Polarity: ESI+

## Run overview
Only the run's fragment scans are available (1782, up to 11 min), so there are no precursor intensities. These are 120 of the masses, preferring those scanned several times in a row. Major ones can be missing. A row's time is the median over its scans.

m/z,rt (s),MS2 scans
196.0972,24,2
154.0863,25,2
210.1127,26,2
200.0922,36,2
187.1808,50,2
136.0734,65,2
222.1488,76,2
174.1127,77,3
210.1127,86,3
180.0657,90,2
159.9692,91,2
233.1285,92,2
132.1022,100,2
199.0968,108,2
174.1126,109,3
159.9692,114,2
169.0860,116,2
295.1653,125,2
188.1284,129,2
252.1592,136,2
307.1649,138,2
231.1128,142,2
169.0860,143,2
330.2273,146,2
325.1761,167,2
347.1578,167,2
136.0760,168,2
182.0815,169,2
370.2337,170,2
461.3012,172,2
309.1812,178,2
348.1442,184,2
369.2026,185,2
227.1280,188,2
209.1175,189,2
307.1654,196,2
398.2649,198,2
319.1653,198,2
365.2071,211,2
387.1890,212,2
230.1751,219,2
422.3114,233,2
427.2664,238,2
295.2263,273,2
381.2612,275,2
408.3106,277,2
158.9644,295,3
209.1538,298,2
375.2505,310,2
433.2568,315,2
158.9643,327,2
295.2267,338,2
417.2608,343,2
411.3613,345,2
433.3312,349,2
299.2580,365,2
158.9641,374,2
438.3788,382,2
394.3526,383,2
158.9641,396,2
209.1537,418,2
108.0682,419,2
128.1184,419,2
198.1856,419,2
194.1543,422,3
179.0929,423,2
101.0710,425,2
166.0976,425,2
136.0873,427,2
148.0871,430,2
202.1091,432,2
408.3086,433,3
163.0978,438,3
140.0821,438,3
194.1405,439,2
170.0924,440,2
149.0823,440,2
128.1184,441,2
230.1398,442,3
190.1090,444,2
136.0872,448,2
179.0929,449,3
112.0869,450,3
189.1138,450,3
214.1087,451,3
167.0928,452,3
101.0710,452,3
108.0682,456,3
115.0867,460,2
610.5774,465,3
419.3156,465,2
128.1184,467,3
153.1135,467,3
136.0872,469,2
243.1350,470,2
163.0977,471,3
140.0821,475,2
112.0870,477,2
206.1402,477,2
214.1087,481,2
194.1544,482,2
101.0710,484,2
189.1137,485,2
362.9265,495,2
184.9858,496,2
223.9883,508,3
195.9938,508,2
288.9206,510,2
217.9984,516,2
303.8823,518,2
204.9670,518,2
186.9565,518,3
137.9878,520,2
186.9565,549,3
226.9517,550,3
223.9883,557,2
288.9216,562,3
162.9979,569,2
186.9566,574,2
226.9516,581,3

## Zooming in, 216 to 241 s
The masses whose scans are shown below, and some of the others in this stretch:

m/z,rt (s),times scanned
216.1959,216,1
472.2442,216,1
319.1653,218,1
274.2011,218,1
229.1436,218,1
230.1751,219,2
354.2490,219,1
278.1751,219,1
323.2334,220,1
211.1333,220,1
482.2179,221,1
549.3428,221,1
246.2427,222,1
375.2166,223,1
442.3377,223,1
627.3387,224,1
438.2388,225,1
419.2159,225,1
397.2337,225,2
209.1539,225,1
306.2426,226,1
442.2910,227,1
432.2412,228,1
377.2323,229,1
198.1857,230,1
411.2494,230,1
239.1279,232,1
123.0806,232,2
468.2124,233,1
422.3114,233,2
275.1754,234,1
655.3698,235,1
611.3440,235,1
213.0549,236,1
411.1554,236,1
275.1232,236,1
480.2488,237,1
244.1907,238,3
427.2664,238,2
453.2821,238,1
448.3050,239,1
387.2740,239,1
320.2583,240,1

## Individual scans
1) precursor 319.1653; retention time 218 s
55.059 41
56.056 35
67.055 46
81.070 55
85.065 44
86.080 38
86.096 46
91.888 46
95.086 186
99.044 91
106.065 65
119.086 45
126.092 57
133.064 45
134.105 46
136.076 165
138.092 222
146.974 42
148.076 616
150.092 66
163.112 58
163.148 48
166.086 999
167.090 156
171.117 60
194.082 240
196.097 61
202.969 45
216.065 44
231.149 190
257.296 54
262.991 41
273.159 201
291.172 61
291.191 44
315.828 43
Ion formula C17H23N2O4+; adduct and structure open.
Assigned peaks:
  67.055: C5H7+
  81.070: C6H9+
  85.065: C5H9O+
  86.096: C5H12N+
  95.086: C7H11+
  99.044: C5H7O2+
  106.065: C7H8N+
  119.086: C9H11+
  126.092: C7H12NO+
  136.076: C8H10NO+
  138.092: C8H12NO+
  148.076: C9H10NO+
  150.092: C9H12NO+
  163.112: C11H15O+
  163.148: C12H19+
  166.086: C9H12NO2+
  171.117: C13H15+
  194.082: C10H12NO3+
  196.097: C10H14NO3+
  216.065: C12H10NO3+
  231.149: C14H19N2O+
  273.159: C16H21N2O2+

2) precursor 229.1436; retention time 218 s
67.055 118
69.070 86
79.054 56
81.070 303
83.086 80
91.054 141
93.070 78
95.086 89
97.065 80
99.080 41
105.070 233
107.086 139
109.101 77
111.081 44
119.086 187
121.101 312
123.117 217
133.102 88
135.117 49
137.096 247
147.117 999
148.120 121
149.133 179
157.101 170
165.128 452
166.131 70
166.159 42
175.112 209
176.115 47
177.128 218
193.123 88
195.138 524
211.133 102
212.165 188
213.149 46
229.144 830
Tentative: FA 12:2;O2 (C12H20O4, [M+H]+).
Assigned peaks:
  67.055: C5H7+
  69.070: C5H9+
  79.054: C6H7+
  81.070: C6H9+
  83.086: C6H11+
  91.054: C7H7+
  93.070: C7H9+
  95.086: C7H11+
  97.065: C6H9O+
  99.080: C6H11O+
  105.070: C8H9+
  107.086: C8H11+
  109.101: C8H13+
  119.086: C9H11+
  121.101: C9H13+
  123.117: C9H15+
  133.102: C10H13+
  147.117: C11H15+
  157.101: C12H13+
  165.128: C11H17O+
  175.112: C12H15O+
  193.123: C12H17O2+
  229.144: precursor

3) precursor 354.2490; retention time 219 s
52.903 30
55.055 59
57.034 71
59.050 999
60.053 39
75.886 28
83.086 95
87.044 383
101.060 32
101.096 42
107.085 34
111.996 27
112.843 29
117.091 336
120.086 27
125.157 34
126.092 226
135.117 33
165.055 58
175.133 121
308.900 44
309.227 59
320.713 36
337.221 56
Ion formula C16H36NO7+; adduct and structure open.
Assigned peaks:
  55.055: C4H7+
  57.034: C3H5O+
  59.050: C3H7O+
  83.086: C6H11+
  87.044: C4H7O2+
  101.096: C6H13O+
  117.091: C6H13O2+
  165.055: C9H9O3+
  175.133: C9H19O3+
  309.227: C15H33O6+

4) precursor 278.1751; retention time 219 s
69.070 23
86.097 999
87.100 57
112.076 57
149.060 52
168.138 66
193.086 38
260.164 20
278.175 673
Ion formula C16H24NO3+; adduct and structure open. Class: Piperidines.
Assigned peaks:
  86.097: C5H12N+
  112.076: C6H10NO+
  149.060: C9H9O2+
  168.138: C10H18NO+
  278.175: precursor

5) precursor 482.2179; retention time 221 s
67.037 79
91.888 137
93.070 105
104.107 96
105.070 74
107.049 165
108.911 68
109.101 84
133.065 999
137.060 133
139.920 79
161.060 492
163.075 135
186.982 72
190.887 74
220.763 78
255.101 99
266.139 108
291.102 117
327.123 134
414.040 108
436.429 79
Small ions: 137.060 C8H9O2+, 109.101 C8H13+, 107.049 C7H7O+, 105.070 C8H9+, 104.107 C5H14NO+, 93.070 C7H9+. Ranked ion formulas (unconfirmed): C27H32NO7+, score 0.36.

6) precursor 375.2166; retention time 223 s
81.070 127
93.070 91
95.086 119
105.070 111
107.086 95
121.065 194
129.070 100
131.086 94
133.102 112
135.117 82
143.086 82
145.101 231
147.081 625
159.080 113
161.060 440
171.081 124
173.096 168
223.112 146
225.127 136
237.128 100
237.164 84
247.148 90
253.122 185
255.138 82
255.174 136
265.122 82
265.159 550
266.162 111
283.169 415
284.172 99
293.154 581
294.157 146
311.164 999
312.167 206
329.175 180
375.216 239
Likely formula C22H30O5 ([M+H]+, ion C22H31O5+).
Assigned peaks:
  81.070: C6H9+
  93.070: C7H9+
  95.086: C7H11+
  105.070: C8H9+
  107.086: C8H11+
  121.065: C8H9O+
  129.070: C10H9+
  131.086: C10H11+
  133.102: C10H13+
  135.117: C10H15+
  143.086: C11H11+
  145.101: C11H13+
  147.081: C10H11O+
  159.080: C11H11O+
  161.060: C10H9O2+
  171.081: C12H11O+
  173.096: C12H13O+
  225.127: C16H17O+
  237.164: C18H21+
  247.148: C19H19+
  255.138: C17H19O2+
  255.174: C18H23O+
  265.159: C19H21O+
  283.169: C19H23O2+
  293.154: C20H21O2+
  311.164: C20H23O3+
  329.175: C20H25O4+
  375.216: precursor

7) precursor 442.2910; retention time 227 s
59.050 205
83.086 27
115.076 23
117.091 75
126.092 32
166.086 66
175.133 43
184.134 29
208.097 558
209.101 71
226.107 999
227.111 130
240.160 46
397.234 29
Ranked ion formulas (unconfirmed): C22H40N3O6+, score 0.57. If right, neutral C22H39N3O6, [M+H]+. If C22H40N3O6+: fragment formulas: 240.160 C13H22NO3+, 226.107 C11H16NO4+, 208.097 C11H14NO3+, 175.133 C9H19O3+, 166.086 C9H12NO2+, 117.091 C6H13O2+, 59.050 C3H7O+.

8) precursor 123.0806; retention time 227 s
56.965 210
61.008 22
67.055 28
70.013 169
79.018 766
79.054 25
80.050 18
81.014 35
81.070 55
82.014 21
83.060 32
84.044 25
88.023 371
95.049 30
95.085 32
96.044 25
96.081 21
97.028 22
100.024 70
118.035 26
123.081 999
Likely formula C8H10O ([M+H]+, ion C8H11O+).
Assigned peaks:
  79.018: C5H3O+
  81.070: C6H9+
  95.085: C7H11+
  123.081: precursor

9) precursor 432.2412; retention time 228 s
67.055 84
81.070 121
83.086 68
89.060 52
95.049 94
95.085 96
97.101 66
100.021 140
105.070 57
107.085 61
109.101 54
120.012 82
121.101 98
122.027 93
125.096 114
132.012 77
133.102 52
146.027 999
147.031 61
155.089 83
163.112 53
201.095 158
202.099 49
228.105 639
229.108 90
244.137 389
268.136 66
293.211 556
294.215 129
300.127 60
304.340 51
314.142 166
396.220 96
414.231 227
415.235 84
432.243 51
Likely formula C21H37NO6S ([M+H]+, ion C21H38NO6S+). A better scan would help confirm this.
Assigned peaks:
  67.055: C5H7+
  81.070: C6H9+
  83.086: C6H11+
  95.049: C6H7O+
  95.085: C7H11+
  97.101: C7H13+
  100.021: C4H6NS+
  105.070: C8H9+
  107.085: C8H11+
  109.101: C8H13+
  120.012: C3H6NO2S+
  121.101: C9H13+
  122.027: C3H8NO2S+
  125.096: C8H13O+
  132.012: C4H6NO2S+
  133.102: C10H13+
  146.027: C5H8NO2S+
  155.089: C9H15S+
  163.112: C11H15O+
  201.095: C10H17O2S+
  228.105: C11H18NO2S+
  244.137: C12H22NO2S+
  268.136: C14H22NO2S+
  293.211: C18H29O3+
  300.127: C14H22NO4S+
  314.142: C15H24NO4S+
  396.220: C21H34NO4S+
  414.231: C21H36NO5S+
  432.243: precursor

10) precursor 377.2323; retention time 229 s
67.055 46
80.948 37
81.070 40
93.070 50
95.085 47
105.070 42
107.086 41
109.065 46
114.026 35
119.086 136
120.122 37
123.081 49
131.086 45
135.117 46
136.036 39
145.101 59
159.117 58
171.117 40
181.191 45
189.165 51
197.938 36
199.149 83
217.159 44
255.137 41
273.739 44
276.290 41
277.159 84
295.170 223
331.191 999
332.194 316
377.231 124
Likely formula C22H32O5 ([M+H]+, ion C22H33O5+).
Assigned peaks:
  67.055: C5H7+
  81.070: C6H9+
  93.070: C7H9+
  95.085: C7H11+
  105.070: C8H9+
  107.086: C8H11+
  109.065: C7H9O+
  119.086: C9H11+
  123.081: C8H11O+
  131.086: C10H11+
  135.117: C10H15+
  145.101: C11H13+
  159.117: C12H15+
  171.117: C13H15+
  189.165: C14H21+
  199.149: C15H19+
  217.159: C15H21O+
  277.159: C20H21O+
  295.170: C20H23O2+
  331.191: C20H27O4+
  377.231: precursor
Possible structures for C22H32O5 [M+H]+ (probability):
  CCOC1C=C(CCC2(C)C(C)CCC3(C)C(C(=O)O)=CCCC32)C(=O)O1 (20%)
  C=C1CCC2C(C)(CO)C(O)CCC2(C)C1C=CC1=CC(OCC)OC1=O (in silico) (5%)
  other (75%)

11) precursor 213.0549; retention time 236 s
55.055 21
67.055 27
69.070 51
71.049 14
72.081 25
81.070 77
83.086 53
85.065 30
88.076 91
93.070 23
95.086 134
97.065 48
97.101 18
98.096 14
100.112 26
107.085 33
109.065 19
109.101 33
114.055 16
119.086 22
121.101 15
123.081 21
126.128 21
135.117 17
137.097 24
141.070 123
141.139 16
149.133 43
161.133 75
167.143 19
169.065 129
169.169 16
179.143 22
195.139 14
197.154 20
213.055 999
Ion formula C13H9O3+; adduct and structure open.

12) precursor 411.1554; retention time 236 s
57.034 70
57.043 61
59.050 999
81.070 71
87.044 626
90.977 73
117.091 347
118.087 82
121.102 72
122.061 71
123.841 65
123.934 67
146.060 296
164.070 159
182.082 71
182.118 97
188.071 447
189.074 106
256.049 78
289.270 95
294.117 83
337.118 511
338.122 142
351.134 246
Ion formula C22H23N2O6+; adduct and structure open. A better scan would help confirm this.
Assigned peaks:
  57.034: C3H5O+
  59.050: C3H7O+
  81.070: C6H9+
  87.044: C4H7O2+
  117.091: C6H13O2+
  118.087: C5H12NO2+
  121.102: C9H13+
  122.061: C7H8NO+
  146.060: C9H8NO+
  164.070: C9H10NO2+
  182.082: C9H12NO3+
  182.118: C10H16NO2+
  188.071: C11H10NO2+
  337.118: C19H17N2O4+
  351.134: C20H19N2O4+

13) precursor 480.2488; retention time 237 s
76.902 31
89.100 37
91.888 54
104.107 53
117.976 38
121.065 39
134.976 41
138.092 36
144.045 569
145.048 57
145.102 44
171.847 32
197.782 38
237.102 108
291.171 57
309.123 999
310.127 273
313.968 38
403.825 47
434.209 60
Small ions: 104.107 C5H14NO+. Ranked ion formulas (unconfirmed): C27H34N3O5+, score 0.25.

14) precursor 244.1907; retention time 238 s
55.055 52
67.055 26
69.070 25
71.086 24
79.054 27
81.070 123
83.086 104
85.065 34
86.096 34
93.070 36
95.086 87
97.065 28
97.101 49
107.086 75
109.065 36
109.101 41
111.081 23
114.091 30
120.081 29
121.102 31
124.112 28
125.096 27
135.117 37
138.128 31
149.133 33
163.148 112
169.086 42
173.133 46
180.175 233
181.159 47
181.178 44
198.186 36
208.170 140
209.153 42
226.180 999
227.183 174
Likely formula C13H25NO3 ([M+H]+, ion C13H26NO3+). Class: Fatty Acyls.
Assigned peaks:
  55.055: C4H7+
  81.070: C6H9+
  83.086: C6H11+
  95.086: C7H11+
  97.101: C7H13+
  107.086: C8H11+
  109.101: C8H13+
  163.148: C12H19+
  173.133: C13H17+
  180.175: C12H22N+
  181.159: C12H21O+
  208.170: C13H22NO+
  209.153: C13H21O2+
  226.180: C13H24NO2+
Possible structures for C13H25NO3 [M+H]+ (probability):
  13-amino-13-oxotridecanoic acid, NC(=O)CCCCCCCCCCCC(=O)O (in silico) (21%)
  other (79%)

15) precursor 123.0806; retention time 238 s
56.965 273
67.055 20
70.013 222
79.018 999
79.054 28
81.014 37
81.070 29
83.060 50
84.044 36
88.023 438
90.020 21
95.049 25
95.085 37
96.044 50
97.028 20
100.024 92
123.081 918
Likely formula C8H10O ([M+H]+, ion C8H11O+).
Assigned peaks:
  79.018: C5H3O+
  123.081: precursor

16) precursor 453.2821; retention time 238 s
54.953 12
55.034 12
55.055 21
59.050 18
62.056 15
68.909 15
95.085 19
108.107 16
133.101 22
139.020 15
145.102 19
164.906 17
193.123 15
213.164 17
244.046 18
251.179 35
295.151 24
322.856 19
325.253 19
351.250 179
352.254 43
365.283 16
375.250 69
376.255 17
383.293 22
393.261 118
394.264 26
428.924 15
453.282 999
Likely formula C23H42O7 ([M+Na]+, ion C23H42NaO7+).
Assigned peaks:
  55.055: C4H7+
  59.050: C3H7O+
  95.085: C7H11+
  133.101: C10H13+
  145.102: C11H13+
  193.123: C12H17O2+
  213.164: C16H21+
  295.151: C14H24NaO5+
  351.250: C19H36NaO4+
  375.250: C21H36NaO4+
  393.261: C21H38NaO5+
  453.282: precursor

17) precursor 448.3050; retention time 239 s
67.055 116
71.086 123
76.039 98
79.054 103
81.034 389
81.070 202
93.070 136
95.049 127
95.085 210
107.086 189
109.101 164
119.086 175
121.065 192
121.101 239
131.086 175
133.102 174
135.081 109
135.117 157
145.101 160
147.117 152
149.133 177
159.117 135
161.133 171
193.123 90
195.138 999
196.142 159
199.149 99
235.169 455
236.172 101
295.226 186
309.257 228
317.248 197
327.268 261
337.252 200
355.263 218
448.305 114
Tentative composition C26H42NO5+.
Assigned peaks:
  67.055: C5H7+
  71.086: C5H11+
  76.039: C2H6NO2+
  79.054: C6H7+
  81.034: C5H5O+
  81.070: C6H9+
  93.070: C7H9+
  95.049: C6H7O+
  95.085: C7H11+
  107.086: C8H11+
  109.101: C8H13+
  119.086: C9H11+
  121.065: C8H9O+
  121.101: C9H13+
  131.086: C10H11+
  133.102: C10H13+
  135.081: C9H11O+
  135.117: C10H15+
  145.101: C11H13+
  147.117: C11H15+
  149.133: C11H17+
  159.117: C12H15+
  161.133: C12H17+
  193.123: C12H17O2+
  195.138: C12H19O2+
  199.149: C15H19+
  235.169: C15H23O2+
  295.226: C18H31O3+
  309.257: C23H33+
  317.248: C21H33O2+
  327.268: C23H35O+
  355.263: C24H35O2+
  448.305: precursor

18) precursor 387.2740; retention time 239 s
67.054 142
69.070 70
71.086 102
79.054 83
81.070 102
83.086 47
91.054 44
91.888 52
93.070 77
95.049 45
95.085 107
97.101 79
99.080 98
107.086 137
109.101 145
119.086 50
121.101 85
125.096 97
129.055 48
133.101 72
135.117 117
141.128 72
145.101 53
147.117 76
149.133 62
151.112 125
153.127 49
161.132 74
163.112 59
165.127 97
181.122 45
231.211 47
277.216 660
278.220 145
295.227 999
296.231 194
Likely formula C21H38O6 ([M+H]+, ion C21H39O6+).
Assigned peaks:
  67.054: C5H7+
  69.070: C5H9+
  71.086: C5H11+
  79.054: C6H7+
  81.070: C6H9+
  83.086: C6H11+
  91.054: C7H7+
  93.070: C7H9+
  95.049: C6H7O+
  95.085: C7H11+
  97.101: C7H13+
  99.080: C6H11O+
  107.086: C8H11+
  109.101: C8H13+
  119.086: C9H11+
  121.101: C9H13+
  125.096: C8H13O+
  129.055: C6H9O3+
  133.101: C10H13+
  135.117: C10H15+
  141.128: C9H17O+
  145.101: C11H13+
  147.117: C11H15+
  149.133: C11H17+
  151.112: C10H15O+
  153.127: C10H17O+
  161.132: C12H17+
  163.112: C11H15O+
  165.127: C11H17O+
  181.122: C11H17O2+
  277.216: C18H29O2+
  295.227: C18H31O3+

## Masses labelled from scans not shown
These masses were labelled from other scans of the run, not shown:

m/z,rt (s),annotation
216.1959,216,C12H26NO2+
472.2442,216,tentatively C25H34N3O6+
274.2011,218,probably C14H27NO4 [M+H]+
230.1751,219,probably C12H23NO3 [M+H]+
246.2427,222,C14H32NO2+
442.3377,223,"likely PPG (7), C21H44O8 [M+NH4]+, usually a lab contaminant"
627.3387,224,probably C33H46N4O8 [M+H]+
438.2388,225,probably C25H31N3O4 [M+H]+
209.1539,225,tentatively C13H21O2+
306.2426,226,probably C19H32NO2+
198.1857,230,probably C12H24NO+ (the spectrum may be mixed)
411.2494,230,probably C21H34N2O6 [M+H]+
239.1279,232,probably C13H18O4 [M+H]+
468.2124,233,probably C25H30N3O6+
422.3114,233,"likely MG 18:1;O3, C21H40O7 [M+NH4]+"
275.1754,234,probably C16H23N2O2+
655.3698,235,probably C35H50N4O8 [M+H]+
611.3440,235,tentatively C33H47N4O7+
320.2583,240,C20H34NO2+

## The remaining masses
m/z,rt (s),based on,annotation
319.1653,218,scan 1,C17H23N2O4+
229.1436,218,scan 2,"tentatively FA 12:2;O2 or an isomer, C12H20O4 [M+H]+"
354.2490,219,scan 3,C16H36NO7+
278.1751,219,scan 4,C16H24NO3+
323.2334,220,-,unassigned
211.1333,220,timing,probably [M+H-H2O]+ of the molecule that gives 229.1436 (tentatively FA 12:2;O2 or an isomer)
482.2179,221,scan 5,unassigned
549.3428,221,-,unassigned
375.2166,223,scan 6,probably C22H30O5 [M+H]+
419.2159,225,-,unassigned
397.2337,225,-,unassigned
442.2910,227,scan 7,unassigned
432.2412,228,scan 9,probably C21H37NO6S [M+H]+
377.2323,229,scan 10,probably C22H32O5 [M+H]+
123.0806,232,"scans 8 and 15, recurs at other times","probably C8H10O [M+H]+ (perhaps background, or a peak's tail)"
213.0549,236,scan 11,probably C13H9O3+
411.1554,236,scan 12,probably C22H23N2O6+
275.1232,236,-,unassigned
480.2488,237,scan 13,unassigned
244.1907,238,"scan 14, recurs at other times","probably C13H25NO3 [M+H]+ (perhaps background, or a peak's tail)"
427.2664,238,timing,probably [M+Na]+ of the molecule that gives 422.3114 (likely MG 18:1;O3)
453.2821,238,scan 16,probably C23H42O7 [M+Na]+
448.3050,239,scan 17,tentatively C26H42NO5+
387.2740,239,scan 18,probably C21H38O6 [M+H]+

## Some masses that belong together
- At 218 s, 2 masses probably come from one molecule, tentatively FA 12:2;O2 or an isomer (C12H20O4): 229.1436 [M+H]+ and 211.1333 [M+H-H2O]+.
- At 233 s, 2 masses probably come from one molecule, likely MG 18:1;O3 (C21H40O7): 422.3114 [M+NH4]+ and 427.2664 [M+Na]+.